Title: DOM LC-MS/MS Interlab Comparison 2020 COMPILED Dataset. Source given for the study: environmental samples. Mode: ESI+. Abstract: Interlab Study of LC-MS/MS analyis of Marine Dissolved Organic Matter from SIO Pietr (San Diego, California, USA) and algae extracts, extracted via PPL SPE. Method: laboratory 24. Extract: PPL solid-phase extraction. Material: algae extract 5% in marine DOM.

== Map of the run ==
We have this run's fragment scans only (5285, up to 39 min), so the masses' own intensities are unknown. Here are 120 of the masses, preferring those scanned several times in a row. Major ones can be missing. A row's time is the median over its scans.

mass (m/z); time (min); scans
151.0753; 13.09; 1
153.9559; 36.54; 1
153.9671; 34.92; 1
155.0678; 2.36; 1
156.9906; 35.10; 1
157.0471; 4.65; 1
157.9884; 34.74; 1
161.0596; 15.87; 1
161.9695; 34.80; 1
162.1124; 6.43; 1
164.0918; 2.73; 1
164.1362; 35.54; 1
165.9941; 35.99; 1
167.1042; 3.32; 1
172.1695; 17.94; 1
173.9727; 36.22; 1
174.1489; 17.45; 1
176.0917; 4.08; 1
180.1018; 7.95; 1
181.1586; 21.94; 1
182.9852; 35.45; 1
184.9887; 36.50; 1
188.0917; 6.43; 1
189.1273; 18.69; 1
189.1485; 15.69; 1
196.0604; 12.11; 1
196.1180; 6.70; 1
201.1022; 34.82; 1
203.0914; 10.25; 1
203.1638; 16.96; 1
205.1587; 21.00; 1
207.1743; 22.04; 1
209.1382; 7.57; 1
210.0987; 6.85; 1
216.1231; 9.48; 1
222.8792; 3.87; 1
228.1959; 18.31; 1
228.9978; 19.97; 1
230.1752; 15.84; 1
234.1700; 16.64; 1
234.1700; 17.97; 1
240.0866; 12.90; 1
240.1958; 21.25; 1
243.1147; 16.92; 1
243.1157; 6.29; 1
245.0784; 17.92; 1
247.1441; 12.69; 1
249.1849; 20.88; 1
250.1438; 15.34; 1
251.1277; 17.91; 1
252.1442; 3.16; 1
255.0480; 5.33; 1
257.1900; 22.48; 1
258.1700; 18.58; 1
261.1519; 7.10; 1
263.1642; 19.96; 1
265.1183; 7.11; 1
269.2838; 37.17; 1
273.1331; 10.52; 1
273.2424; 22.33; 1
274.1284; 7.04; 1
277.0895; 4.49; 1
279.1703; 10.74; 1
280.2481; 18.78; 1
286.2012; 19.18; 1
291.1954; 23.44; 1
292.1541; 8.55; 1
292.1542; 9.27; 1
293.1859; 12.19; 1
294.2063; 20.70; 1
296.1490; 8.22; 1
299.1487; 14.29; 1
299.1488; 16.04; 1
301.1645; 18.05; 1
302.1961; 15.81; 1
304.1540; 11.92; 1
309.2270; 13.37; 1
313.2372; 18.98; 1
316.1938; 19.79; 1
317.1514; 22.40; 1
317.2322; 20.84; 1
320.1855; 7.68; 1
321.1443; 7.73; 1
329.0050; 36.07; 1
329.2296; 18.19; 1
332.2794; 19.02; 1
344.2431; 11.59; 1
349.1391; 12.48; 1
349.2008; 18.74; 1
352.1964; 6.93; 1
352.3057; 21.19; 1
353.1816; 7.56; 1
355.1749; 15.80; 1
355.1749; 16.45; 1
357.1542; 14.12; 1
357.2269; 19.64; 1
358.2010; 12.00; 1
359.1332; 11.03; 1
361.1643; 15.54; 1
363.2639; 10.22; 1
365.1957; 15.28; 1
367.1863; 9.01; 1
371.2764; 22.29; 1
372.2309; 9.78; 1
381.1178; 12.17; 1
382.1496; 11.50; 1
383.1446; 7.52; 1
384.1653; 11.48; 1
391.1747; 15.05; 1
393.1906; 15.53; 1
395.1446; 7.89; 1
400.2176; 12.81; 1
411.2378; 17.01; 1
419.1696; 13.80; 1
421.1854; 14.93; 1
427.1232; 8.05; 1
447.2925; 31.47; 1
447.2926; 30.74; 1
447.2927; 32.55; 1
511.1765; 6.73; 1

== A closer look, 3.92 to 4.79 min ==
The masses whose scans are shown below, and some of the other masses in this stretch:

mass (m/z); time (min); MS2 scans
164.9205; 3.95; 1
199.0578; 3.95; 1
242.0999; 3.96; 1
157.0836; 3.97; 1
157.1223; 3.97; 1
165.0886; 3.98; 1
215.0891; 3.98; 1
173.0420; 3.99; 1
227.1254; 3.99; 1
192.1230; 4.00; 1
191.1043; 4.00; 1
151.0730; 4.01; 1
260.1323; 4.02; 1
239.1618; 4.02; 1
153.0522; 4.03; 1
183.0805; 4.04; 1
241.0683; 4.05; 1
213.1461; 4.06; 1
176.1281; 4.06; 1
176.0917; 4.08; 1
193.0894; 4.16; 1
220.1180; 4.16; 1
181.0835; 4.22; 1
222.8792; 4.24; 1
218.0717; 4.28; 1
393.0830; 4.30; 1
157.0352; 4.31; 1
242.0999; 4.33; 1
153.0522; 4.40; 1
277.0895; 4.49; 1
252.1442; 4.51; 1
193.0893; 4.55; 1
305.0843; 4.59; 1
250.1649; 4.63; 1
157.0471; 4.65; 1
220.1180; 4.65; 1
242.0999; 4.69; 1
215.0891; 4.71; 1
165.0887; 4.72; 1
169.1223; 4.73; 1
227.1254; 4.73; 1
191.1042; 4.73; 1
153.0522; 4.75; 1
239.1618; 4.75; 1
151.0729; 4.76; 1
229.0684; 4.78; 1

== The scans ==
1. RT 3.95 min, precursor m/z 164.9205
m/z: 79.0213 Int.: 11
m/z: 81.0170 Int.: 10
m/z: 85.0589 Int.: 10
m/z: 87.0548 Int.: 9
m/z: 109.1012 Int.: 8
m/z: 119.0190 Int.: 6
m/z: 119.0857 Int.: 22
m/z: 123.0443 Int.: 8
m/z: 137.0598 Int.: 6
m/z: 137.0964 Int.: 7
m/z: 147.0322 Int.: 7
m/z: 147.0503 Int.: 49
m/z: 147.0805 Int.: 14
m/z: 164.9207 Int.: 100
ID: Not annotated.

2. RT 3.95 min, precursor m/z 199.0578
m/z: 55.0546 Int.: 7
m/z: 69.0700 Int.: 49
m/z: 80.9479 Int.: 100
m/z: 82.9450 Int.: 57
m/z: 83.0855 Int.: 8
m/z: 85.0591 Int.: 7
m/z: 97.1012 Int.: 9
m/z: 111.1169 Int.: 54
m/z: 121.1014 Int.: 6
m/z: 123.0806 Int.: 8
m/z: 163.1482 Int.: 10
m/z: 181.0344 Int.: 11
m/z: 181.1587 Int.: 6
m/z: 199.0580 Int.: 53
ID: Best ion formula, uncertain: C7H12NaO5+. Much of the strong signal is not assigned to this ion.

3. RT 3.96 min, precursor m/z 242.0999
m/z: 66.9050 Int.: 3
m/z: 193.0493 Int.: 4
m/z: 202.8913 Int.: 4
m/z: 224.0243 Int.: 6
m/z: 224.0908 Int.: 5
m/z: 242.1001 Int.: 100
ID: Composition C9H17NNaO5+; not identified further. This ion alone may not settle the call.

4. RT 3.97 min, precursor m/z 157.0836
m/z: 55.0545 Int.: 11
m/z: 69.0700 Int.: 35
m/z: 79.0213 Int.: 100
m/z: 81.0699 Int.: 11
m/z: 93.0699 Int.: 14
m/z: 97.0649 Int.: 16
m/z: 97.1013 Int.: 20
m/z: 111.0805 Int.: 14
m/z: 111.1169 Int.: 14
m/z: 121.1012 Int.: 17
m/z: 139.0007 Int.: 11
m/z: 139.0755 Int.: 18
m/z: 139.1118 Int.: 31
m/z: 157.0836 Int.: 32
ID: C6H14NaO3+; most likely C6H14O3 as [M+Na]+. No structure assigned. Much of the strong signal is not assigned to this ion.

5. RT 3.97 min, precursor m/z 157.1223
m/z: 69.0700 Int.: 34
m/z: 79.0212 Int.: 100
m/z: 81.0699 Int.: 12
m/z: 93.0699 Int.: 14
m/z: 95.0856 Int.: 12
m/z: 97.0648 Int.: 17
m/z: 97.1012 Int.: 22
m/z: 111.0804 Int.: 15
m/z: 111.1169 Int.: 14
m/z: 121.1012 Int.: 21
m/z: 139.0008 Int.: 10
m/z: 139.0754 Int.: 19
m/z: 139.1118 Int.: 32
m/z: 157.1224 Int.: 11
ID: C9H17O2+; most likely C9H16O2 as [M+H]+. No structure assigned.
Peak formulas, by exact mass: 157.1224 = C9H17O2+ precursor | 139.1118 = C9H15O+ | 121.1012 = C9H13+ | 111.1169 = C8H15+ | 111.0804 = C7H11O+ | 97.1012 = C7H13+ | 97.0648 = C6H9O+ | 95.0856 = C7H11+ | 93.0699 = C7H9+ | 81.0699 = C6H9+ | 69.0700 = C5H9+
Structure candidates for C9H16O2 [M+H]+, most likely first: Delta-nonalactone, CCCCC1CCCC(=O)O1, p=10% | something else, p=90%

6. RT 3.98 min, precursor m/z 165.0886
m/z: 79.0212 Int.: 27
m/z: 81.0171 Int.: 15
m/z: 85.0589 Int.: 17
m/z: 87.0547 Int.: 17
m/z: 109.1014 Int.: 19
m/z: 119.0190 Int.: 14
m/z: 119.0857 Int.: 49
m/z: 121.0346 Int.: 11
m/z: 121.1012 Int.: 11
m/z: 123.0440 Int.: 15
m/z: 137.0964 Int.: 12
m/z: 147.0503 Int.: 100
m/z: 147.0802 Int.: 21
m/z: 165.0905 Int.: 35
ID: Small ions: 109.1014 C8H13+.

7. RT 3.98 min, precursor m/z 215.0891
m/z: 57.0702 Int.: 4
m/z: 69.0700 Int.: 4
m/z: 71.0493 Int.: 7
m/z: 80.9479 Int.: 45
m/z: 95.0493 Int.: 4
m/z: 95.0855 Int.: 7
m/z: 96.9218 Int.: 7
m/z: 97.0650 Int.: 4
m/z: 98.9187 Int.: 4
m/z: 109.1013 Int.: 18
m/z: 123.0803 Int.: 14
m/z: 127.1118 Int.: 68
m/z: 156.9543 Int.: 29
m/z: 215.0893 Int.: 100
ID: Best ion formula, uncertain: C8H16NaO5+. The call may need more than this one scan.
Peak formulas, by exact mass: 215.0893 = C8H16NaO5+ precursor | 123.0803 = C8H11O+ | 97.0650 = C6H9O+ | 95.0855 = C7H11+ | 95.0493 = C6H7O+ | 71.0493 = C4H7O+ | 69.0700 = C5H9+ | 57.0702 = C4H9+

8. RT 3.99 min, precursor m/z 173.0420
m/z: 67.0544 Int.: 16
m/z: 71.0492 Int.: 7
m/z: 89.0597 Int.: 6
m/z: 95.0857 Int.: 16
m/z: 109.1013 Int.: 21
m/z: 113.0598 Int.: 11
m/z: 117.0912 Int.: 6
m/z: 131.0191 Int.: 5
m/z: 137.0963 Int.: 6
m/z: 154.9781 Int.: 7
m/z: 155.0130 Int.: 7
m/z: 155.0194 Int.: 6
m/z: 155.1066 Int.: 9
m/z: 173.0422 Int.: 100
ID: Small ions: 89.0597 C4H9O2+, 71.0492 C4H7O+. Commonly read as 89.0597 (polyethylene glycol unit), though other structures fit.

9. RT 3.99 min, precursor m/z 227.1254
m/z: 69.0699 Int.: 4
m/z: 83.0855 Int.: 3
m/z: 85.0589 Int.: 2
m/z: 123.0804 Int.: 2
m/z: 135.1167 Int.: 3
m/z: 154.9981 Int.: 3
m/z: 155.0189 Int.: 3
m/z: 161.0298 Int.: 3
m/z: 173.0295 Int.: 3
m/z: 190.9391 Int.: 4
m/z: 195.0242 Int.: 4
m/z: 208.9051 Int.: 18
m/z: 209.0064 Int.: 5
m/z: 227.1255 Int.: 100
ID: Best ion formula, uncertain: C10H20NaO4+. This scan alone may not settle the call.

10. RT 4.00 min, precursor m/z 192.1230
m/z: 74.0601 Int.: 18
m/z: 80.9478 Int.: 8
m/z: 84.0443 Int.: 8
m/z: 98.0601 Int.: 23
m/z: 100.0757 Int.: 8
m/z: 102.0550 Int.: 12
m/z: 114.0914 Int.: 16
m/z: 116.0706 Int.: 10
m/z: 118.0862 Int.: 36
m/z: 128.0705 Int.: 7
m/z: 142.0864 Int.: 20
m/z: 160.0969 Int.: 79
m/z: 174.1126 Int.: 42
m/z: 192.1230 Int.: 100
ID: C8H18NO4+; most likely C8H17NO4 as [M+H]+. No structure assigned.
Peak formulas, by exact mass: 192.1230 = C8H18NO4+ precursor | 174.1126 = C8H16NO3+ | 160.0969 = C7H14NO3+ | 142.0864 = C7H12NO2+ | 128.0705 = C6H10NO2+ | 118.0862 = C5H12NO2+ | 116.0706 = C5H10NO2+ | 114.0914 = C6H12NO+ | 102.0550 = C4H8NO2+ | 100.0757 = C5H10NO+ | 98.0601 = C5H8NO+ | 84.0443 = C4H6NO+ | 74.0601 = C3H8NO+

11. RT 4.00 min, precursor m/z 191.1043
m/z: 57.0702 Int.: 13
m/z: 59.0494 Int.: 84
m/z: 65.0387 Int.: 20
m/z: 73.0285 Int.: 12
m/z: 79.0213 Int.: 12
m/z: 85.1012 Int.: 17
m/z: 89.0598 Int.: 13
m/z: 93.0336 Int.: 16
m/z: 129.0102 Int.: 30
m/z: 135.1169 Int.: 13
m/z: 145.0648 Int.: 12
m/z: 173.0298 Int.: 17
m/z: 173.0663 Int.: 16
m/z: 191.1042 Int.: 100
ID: Best ion formula, uncertain: C10H16NaO2+.
Peak formulas, by exact mass: 191.1042 = C10H16NaO2+ precursor | 93.0336 = C6H5O+ | 85.1012 = C6H13+ | 73.0285 = C3H5O2+ | 65.0387 = C5H5+ | 59.0494 = C3H7O+ | 57.0702 = C4H9+

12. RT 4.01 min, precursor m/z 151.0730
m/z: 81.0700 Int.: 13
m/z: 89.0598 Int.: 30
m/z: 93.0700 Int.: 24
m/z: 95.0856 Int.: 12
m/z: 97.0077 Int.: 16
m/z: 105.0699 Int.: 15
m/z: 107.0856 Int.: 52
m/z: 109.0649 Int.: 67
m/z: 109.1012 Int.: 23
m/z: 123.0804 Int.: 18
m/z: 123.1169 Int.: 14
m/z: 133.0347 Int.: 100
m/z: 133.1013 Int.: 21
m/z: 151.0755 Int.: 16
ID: Composition C9H11O2+; not identified further.

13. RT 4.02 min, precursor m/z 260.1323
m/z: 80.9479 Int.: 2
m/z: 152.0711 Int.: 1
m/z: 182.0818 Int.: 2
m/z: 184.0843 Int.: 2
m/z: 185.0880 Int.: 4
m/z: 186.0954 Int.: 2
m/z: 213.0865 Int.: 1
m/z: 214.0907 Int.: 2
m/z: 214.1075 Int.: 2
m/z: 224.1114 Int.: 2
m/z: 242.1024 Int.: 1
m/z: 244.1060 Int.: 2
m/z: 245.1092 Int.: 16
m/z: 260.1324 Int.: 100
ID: Precursor loses 2 H2O to 224.1114, C2H6O to 214.0907.

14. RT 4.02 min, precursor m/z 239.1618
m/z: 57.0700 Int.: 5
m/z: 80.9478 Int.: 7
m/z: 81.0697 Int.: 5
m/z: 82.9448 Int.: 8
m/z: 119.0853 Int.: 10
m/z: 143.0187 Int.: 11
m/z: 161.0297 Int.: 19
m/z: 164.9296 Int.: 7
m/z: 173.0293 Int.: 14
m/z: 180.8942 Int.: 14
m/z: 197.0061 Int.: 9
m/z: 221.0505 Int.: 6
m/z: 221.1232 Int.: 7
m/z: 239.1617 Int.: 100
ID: Best ion formula, uncertain: C12H24NaO3+. This ion alone may not settle the call.

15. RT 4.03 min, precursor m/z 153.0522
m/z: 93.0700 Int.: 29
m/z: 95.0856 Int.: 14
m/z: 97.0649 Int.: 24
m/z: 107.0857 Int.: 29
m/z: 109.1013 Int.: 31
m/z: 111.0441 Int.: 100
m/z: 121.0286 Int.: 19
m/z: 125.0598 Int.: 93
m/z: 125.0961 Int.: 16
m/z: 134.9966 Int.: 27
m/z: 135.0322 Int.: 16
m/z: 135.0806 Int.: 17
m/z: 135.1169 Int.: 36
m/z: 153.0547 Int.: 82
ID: Small ions: 111.0441 C6H7O2+, 97.0649 C6H9O+.

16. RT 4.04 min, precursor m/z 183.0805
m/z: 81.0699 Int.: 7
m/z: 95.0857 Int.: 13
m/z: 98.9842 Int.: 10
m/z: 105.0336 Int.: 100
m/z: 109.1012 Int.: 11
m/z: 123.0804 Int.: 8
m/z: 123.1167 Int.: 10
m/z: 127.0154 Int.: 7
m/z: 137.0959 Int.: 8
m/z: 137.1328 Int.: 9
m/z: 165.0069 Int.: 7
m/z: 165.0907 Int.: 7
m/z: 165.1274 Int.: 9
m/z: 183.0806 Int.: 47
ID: Tentatively Benzophenone, O=C(c1ccccc1)c1ccccc1 or a related isomer (C13H10O, [M+H]+).
Peak formulas, by exact mass: 183.0806 = C13H11O+ precursor | 105.0336 = C7H5O+
Structure candidates for C13H10O [M+H]+, most likely first: Benzophenone, O=C(c1ccccc1)c1ccccc1, p=32% | something else, p=68%

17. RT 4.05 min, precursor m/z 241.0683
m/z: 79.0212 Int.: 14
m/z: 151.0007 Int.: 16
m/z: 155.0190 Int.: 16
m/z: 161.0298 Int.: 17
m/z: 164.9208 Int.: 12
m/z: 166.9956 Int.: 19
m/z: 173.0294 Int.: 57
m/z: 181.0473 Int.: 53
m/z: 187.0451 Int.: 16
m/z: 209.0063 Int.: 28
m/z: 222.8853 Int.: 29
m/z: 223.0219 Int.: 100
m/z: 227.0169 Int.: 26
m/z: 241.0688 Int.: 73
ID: Composition C9H14NaO6+; not identified further.

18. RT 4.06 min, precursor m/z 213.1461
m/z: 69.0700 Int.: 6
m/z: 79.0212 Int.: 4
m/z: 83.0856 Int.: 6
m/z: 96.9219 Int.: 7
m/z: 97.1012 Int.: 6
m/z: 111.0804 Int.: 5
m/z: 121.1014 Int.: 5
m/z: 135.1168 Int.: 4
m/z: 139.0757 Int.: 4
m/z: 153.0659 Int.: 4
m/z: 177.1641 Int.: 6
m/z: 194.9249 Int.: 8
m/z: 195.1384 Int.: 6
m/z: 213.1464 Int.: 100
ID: Composition C10H22NaO3+; not identified further. This ion alone may not settle the call.

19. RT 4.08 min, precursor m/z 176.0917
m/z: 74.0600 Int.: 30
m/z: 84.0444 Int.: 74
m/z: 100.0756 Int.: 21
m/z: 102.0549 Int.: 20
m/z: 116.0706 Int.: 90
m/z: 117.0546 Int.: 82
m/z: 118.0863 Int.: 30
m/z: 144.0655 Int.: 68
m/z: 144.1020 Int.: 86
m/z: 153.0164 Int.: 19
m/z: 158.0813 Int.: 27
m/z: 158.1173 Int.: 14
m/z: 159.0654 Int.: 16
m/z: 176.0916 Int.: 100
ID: C7H14NO4+; most likely C7H13NO4 as [M+H]+. No structure assigned.
Peak formulas, by exact mass: 176.0916 = C7H14NO4+ precursor | 159.0654 = C7H11O4+ | 158.0813 = C7H12NO3+ | 144.0655 = C6H10NO3+ | 118.0863 = C5H12NO2+ | 117.0546 = C5H9O3+ | 116.0706 = C5H10NO2+ | 102.0549 = C4H8NO2+ | 100.0756 = C5H10NO+ | 84.0444 = C4H6NO+ | 74.0600 = C3H8NO+

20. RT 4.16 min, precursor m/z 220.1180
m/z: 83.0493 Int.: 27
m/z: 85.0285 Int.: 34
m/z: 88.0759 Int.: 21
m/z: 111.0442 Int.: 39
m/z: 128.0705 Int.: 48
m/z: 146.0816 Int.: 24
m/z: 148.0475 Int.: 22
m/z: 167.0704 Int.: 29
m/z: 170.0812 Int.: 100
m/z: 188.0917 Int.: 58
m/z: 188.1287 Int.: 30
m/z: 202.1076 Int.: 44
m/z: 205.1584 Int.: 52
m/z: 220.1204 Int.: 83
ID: C9H18NO5+; most likely C9H17NO5 as [M+H]+. No structure assigned.
Peak formulas, by exact mass: 220.1204 = C9H18NO5+ precursor | 202.1076 = C9H16NO4+ | 188.0917 = C8H14NO4+ | 170.0812 = C8H12NO3+ | 167.0704 = C9H11O3+ | 146.0816 = C6H12NO3+ | 128.0705 = C6H10NO2+ | 111.0442 = C6H7O2+ | 88.0759 = C4H10NO+ | 85.0285 = C4H5O2+ | 83.0493 = C5H7O+

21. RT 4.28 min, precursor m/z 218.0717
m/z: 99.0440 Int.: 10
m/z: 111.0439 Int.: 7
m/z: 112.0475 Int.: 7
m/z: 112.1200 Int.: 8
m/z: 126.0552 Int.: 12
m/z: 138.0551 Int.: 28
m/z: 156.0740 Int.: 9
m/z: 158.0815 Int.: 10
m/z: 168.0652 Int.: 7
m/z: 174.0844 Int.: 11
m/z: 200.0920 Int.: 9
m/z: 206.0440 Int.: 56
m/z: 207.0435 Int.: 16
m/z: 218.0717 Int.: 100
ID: Small ions: 158.0815 C7H12NO3+.

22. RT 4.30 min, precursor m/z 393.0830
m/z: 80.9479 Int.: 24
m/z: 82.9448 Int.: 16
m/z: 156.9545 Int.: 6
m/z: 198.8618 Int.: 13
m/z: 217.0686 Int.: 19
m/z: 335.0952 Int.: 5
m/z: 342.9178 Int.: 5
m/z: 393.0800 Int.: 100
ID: Reads as metal adduct ion.

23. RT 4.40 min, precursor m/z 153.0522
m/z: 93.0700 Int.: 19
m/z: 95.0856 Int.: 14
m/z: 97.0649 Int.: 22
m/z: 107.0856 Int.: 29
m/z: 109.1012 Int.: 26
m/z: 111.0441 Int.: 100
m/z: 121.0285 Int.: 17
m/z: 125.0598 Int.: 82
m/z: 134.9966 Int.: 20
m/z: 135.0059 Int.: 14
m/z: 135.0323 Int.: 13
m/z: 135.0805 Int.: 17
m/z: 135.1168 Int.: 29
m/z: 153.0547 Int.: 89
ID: Composition C8H9O3+; not identified further.
Peak formulas, by exact mass: 153.0547 = C8H9O3+ precursor | 125.0598 = C7H9O2+ | 121.0285 = C7H5O2+ | 111.0441 = C6H7O2+ | 97.0649 = C6H9O+

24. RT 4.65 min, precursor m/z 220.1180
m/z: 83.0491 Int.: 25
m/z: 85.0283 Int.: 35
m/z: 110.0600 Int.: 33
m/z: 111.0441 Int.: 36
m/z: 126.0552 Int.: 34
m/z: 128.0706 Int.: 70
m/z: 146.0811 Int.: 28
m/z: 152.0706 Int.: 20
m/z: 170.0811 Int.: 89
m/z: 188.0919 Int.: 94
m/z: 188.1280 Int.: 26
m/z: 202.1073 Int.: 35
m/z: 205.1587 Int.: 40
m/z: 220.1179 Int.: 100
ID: C9H18NO5+; most likely C9H17NO5 as [M+H]+. No structure assigned.
Peak formulas, by exact mass: 220.1179 = C9H18NO5+ precursor | 202.1073 = C9H16NO4+ | 188.0919 = C8H14NO4+ | 170.0811 = C8H12NO3+ | 152.0706 = C8H10NO2+ | 146.0811 = C6H12NO3+ | 128.0706 = C6H10NO2+ | 126.0552 = C6H8NO2+ | 111.0441 = C6H7O2+ | 110.0600 = C6H8NO+ | 85.0283 = C4H5O2+ | 83.0491 = C5H7O+

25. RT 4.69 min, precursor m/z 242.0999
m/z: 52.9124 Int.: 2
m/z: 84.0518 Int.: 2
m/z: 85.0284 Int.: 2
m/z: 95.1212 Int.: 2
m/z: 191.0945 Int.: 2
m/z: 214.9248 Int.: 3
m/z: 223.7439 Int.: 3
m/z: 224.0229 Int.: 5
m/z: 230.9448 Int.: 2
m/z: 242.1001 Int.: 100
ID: Composition C9H17NNaO5+; not identified further. This ion alone may not settle the call.

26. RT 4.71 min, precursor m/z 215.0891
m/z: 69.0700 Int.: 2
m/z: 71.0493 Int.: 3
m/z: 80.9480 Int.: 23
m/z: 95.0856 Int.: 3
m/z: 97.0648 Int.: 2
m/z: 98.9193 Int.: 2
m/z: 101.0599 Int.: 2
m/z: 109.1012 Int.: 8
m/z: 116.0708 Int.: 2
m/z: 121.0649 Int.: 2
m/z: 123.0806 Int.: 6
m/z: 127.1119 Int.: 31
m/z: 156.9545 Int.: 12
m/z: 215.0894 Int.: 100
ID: Best ion formula, uncertain: C8H16NaO5+. The call may need more than this one scan.
Peak formulas, by exact mass: 215.0894 = C8H16NaO5+ precursor | 123.0806 = C8H11O+ | 121.0649 = C8H9O+ | 101.0599 = C5H9O2+ | 97.0648 = C6H9O+ | 95.0856 = C7H11+ | 71.0493 = C4H7O+ | 69.0700 = C5H9+

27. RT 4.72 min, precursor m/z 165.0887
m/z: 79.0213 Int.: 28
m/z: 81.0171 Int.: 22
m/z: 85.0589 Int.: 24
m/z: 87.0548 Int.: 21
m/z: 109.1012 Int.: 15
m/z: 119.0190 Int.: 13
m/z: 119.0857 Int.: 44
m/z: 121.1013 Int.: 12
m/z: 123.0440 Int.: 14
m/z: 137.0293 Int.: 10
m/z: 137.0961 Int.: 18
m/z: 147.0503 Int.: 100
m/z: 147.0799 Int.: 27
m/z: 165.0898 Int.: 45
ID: Small ions: 109.1012 C8H13+.

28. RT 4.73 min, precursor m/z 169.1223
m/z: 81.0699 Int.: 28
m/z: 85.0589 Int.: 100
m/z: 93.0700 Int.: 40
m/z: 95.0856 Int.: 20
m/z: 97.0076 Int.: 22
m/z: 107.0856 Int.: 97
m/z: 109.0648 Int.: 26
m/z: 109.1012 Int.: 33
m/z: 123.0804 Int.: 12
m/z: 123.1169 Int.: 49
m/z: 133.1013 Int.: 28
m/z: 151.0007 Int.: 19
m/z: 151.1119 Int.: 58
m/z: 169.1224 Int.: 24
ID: C10H17O2+; most likely C10H16O2 as [M+H]+. No structure assigned.
Peak formulas, by exact mass: 169.1224 = C10H17O2+ precursor | 151.1119 = C10H15O+ | 133.1013 = C10H13+ | 123.1169 = C9H15+ | 123.0804 = C8H11O+ | 109.1012 = C8H13+ | 109.0648 = C7H9O+ | 107.0856 = C8H11+ | 95.0856 = C7H11+ | 93.0700 = C7H9+ | 81.0699 = C6H9+

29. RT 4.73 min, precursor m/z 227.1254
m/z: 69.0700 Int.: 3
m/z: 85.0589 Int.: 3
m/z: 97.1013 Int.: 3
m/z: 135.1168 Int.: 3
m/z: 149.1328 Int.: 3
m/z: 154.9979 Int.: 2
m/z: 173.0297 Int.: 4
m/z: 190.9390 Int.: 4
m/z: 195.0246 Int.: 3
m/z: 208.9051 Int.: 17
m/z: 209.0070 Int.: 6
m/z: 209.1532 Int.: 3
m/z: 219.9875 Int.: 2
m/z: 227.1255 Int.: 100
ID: Best ion formula, uncertain: C10H20NaO4+. This scan alone may not settle the call.

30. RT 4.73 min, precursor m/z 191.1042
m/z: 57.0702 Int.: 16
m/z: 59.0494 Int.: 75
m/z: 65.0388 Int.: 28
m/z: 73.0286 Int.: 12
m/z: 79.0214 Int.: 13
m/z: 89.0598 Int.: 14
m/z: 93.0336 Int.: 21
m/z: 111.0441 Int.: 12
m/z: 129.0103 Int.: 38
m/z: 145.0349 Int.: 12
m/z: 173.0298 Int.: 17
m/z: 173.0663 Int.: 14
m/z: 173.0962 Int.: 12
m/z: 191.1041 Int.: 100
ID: Best ion formula, uncertain: C10H16NaO2+.
Peak formulas, by exact mass: 191.1041 = C10H16NaO2+ precursor | 111.0441 = C6H7O2+ | 93.0336 = C6H5O+ | 73.0286 = C3H5O2+ | 65.0388 = C5H5+ | 59.0494 = C3H7O+ | 57.0702 = C4H9+

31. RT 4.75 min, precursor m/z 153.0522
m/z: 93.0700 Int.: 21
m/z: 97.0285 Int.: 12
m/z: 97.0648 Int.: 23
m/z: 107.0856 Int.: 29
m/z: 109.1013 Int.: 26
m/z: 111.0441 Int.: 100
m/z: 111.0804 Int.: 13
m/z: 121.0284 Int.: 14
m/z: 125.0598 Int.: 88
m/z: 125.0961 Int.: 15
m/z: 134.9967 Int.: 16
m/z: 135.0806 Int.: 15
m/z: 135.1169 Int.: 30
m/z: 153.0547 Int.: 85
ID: Composition C8H9O3+; not identified further.
Peak formulas, by exact mass: 153.0547 = C8H9O3+ precursor | 125.0598 = C7H9O2+ | 121.0284 = C7H5O2+ | 111.0441 = C6H7O2+ | 97.0648 = C6H9O+ | 97.0285 = C5H5O2+

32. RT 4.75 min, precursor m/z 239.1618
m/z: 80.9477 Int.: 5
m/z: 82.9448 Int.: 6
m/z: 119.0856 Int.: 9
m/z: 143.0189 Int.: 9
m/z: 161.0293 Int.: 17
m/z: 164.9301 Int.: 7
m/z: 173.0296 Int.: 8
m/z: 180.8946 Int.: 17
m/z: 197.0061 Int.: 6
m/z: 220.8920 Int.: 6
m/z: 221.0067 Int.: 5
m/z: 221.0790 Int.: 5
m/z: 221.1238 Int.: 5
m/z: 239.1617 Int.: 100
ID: Best ion formula, uncertain: C12H24NaO3+. This ion alone may not settle the call.

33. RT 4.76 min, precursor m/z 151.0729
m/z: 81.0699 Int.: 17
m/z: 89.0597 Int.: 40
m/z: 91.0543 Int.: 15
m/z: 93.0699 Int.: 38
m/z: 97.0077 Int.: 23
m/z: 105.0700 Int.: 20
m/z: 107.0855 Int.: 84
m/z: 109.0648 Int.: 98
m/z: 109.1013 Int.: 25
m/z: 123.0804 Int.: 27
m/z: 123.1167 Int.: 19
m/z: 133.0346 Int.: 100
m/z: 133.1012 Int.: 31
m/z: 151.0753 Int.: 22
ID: Composition C9H11O2+; not identified further.
Peak formulas, by exact mass: 151.0753 = C9H11O2+ precursor | 123.0804 = C8H11O+ | 109.0648 = C7H9O+ | 107.0855 = C8H11+ | 105.0700 = C8H9+ | 93.0699 = C7H9+ | 91.0543 = C7H7+ | 81.0699 = C6H9+

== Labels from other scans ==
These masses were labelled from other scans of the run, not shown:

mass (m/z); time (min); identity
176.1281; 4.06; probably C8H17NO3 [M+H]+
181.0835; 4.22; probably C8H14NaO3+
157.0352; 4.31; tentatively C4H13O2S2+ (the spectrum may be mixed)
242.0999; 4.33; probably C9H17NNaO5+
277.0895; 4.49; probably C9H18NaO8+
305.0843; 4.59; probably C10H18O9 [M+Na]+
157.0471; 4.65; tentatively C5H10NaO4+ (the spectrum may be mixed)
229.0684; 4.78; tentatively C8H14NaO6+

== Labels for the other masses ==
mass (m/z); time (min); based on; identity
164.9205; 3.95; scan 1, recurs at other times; unassigned (perhaps background, or a peak's tail)
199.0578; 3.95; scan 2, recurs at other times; tentatively C7H12NaO5+ (the spectrum may be mixed) (perhaps background, or a peak's tail)
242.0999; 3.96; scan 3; probably C9H17NNaO5+
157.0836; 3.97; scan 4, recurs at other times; probably C6H14O3 [M+Na]+ (the spectrum may be mixed) (perhaps background, or a peak's tail)
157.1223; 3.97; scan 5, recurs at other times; probably C9H16O2 [M+H]+ (perhaps background, or a peak's tail)
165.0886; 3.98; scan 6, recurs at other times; unassigned (perhaps background, or a peak's tail)
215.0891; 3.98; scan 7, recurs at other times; tentatively C8H16NaO5+ (perhaps background, or a peak's tail)
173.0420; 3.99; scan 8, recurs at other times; unassigned (perhaps background, or a peak's tail)
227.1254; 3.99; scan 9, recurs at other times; tentatively C10H20NaO4+ (perhaps background, or a peak's tail)
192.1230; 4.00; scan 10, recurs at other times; probably C8H17NO4 [M+H]+ (perhaps background, or a peak's tail)
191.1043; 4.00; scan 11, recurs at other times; tentatively C10H16NaO2+ (perhaps background, or a peak's tail)
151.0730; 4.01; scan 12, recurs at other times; probably C9H11O2+ (perhaps background, or a peak's tail)
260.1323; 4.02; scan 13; unassigned
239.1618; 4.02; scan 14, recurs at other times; tentatively C12H24NaO3+ (perhaps background, or a peak's tail)
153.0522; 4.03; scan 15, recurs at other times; unassigned (perhaps background, or a peak's tail)
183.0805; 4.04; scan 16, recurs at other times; tentatively Benzophenone or an isomer, C13H10O [M+H]+, usually a lab contaminant (perhaps background, or a peak's tail)
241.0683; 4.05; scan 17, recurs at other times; probably C9H14NaO6+ (perhaps background, or a peak's tail)
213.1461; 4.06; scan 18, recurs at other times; probably C10H22NaO3+ (perhaps background, or a peak's tail)
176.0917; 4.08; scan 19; probably C7H13NO4 [M+H]+
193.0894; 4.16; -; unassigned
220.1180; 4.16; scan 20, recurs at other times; probably C9H17NO5 [M+H]+ (perhaps background, or a peak's tail)
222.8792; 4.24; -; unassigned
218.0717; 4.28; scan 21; unassigned
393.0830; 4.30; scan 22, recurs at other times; probably a metal adduct ion (perhaps background, or a peak's tail)
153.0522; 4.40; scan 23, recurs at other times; C8H9O3+ (perhaps background, or a peak's tail)
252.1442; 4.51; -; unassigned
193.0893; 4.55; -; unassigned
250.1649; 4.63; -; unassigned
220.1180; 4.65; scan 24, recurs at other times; probably C9H17NO5 [M+H]+ (perhaps background, or a peak's tail)
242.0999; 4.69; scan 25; probably C9H17NNaO5+
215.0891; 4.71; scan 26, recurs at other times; tentatively C8H16NaO5+ (perhaps background, or a peak's tail)
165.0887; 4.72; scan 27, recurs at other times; unassigned (perhaps background, or a peak's tail)
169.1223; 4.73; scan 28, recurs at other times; probably C10H16O2 [M+H]+ (perhaps background, or a peak's tail)
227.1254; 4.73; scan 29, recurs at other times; tentatively C10H20NaO4+ (perhaps background, or a peak's tail)
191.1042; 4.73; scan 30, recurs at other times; tentatively C10H16NaO2+ (perhaps background, or a peak's tail)
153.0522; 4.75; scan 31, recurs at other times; C8H9O3+ (perhaps background, or a peak's tail)
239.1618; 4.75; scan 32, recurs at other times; tentatively C12H24NaO3+ (perhaps background, or a peak's tail)
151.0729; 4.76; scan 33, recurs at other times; C9H11O2+ (perhaps background, or a peak's tail)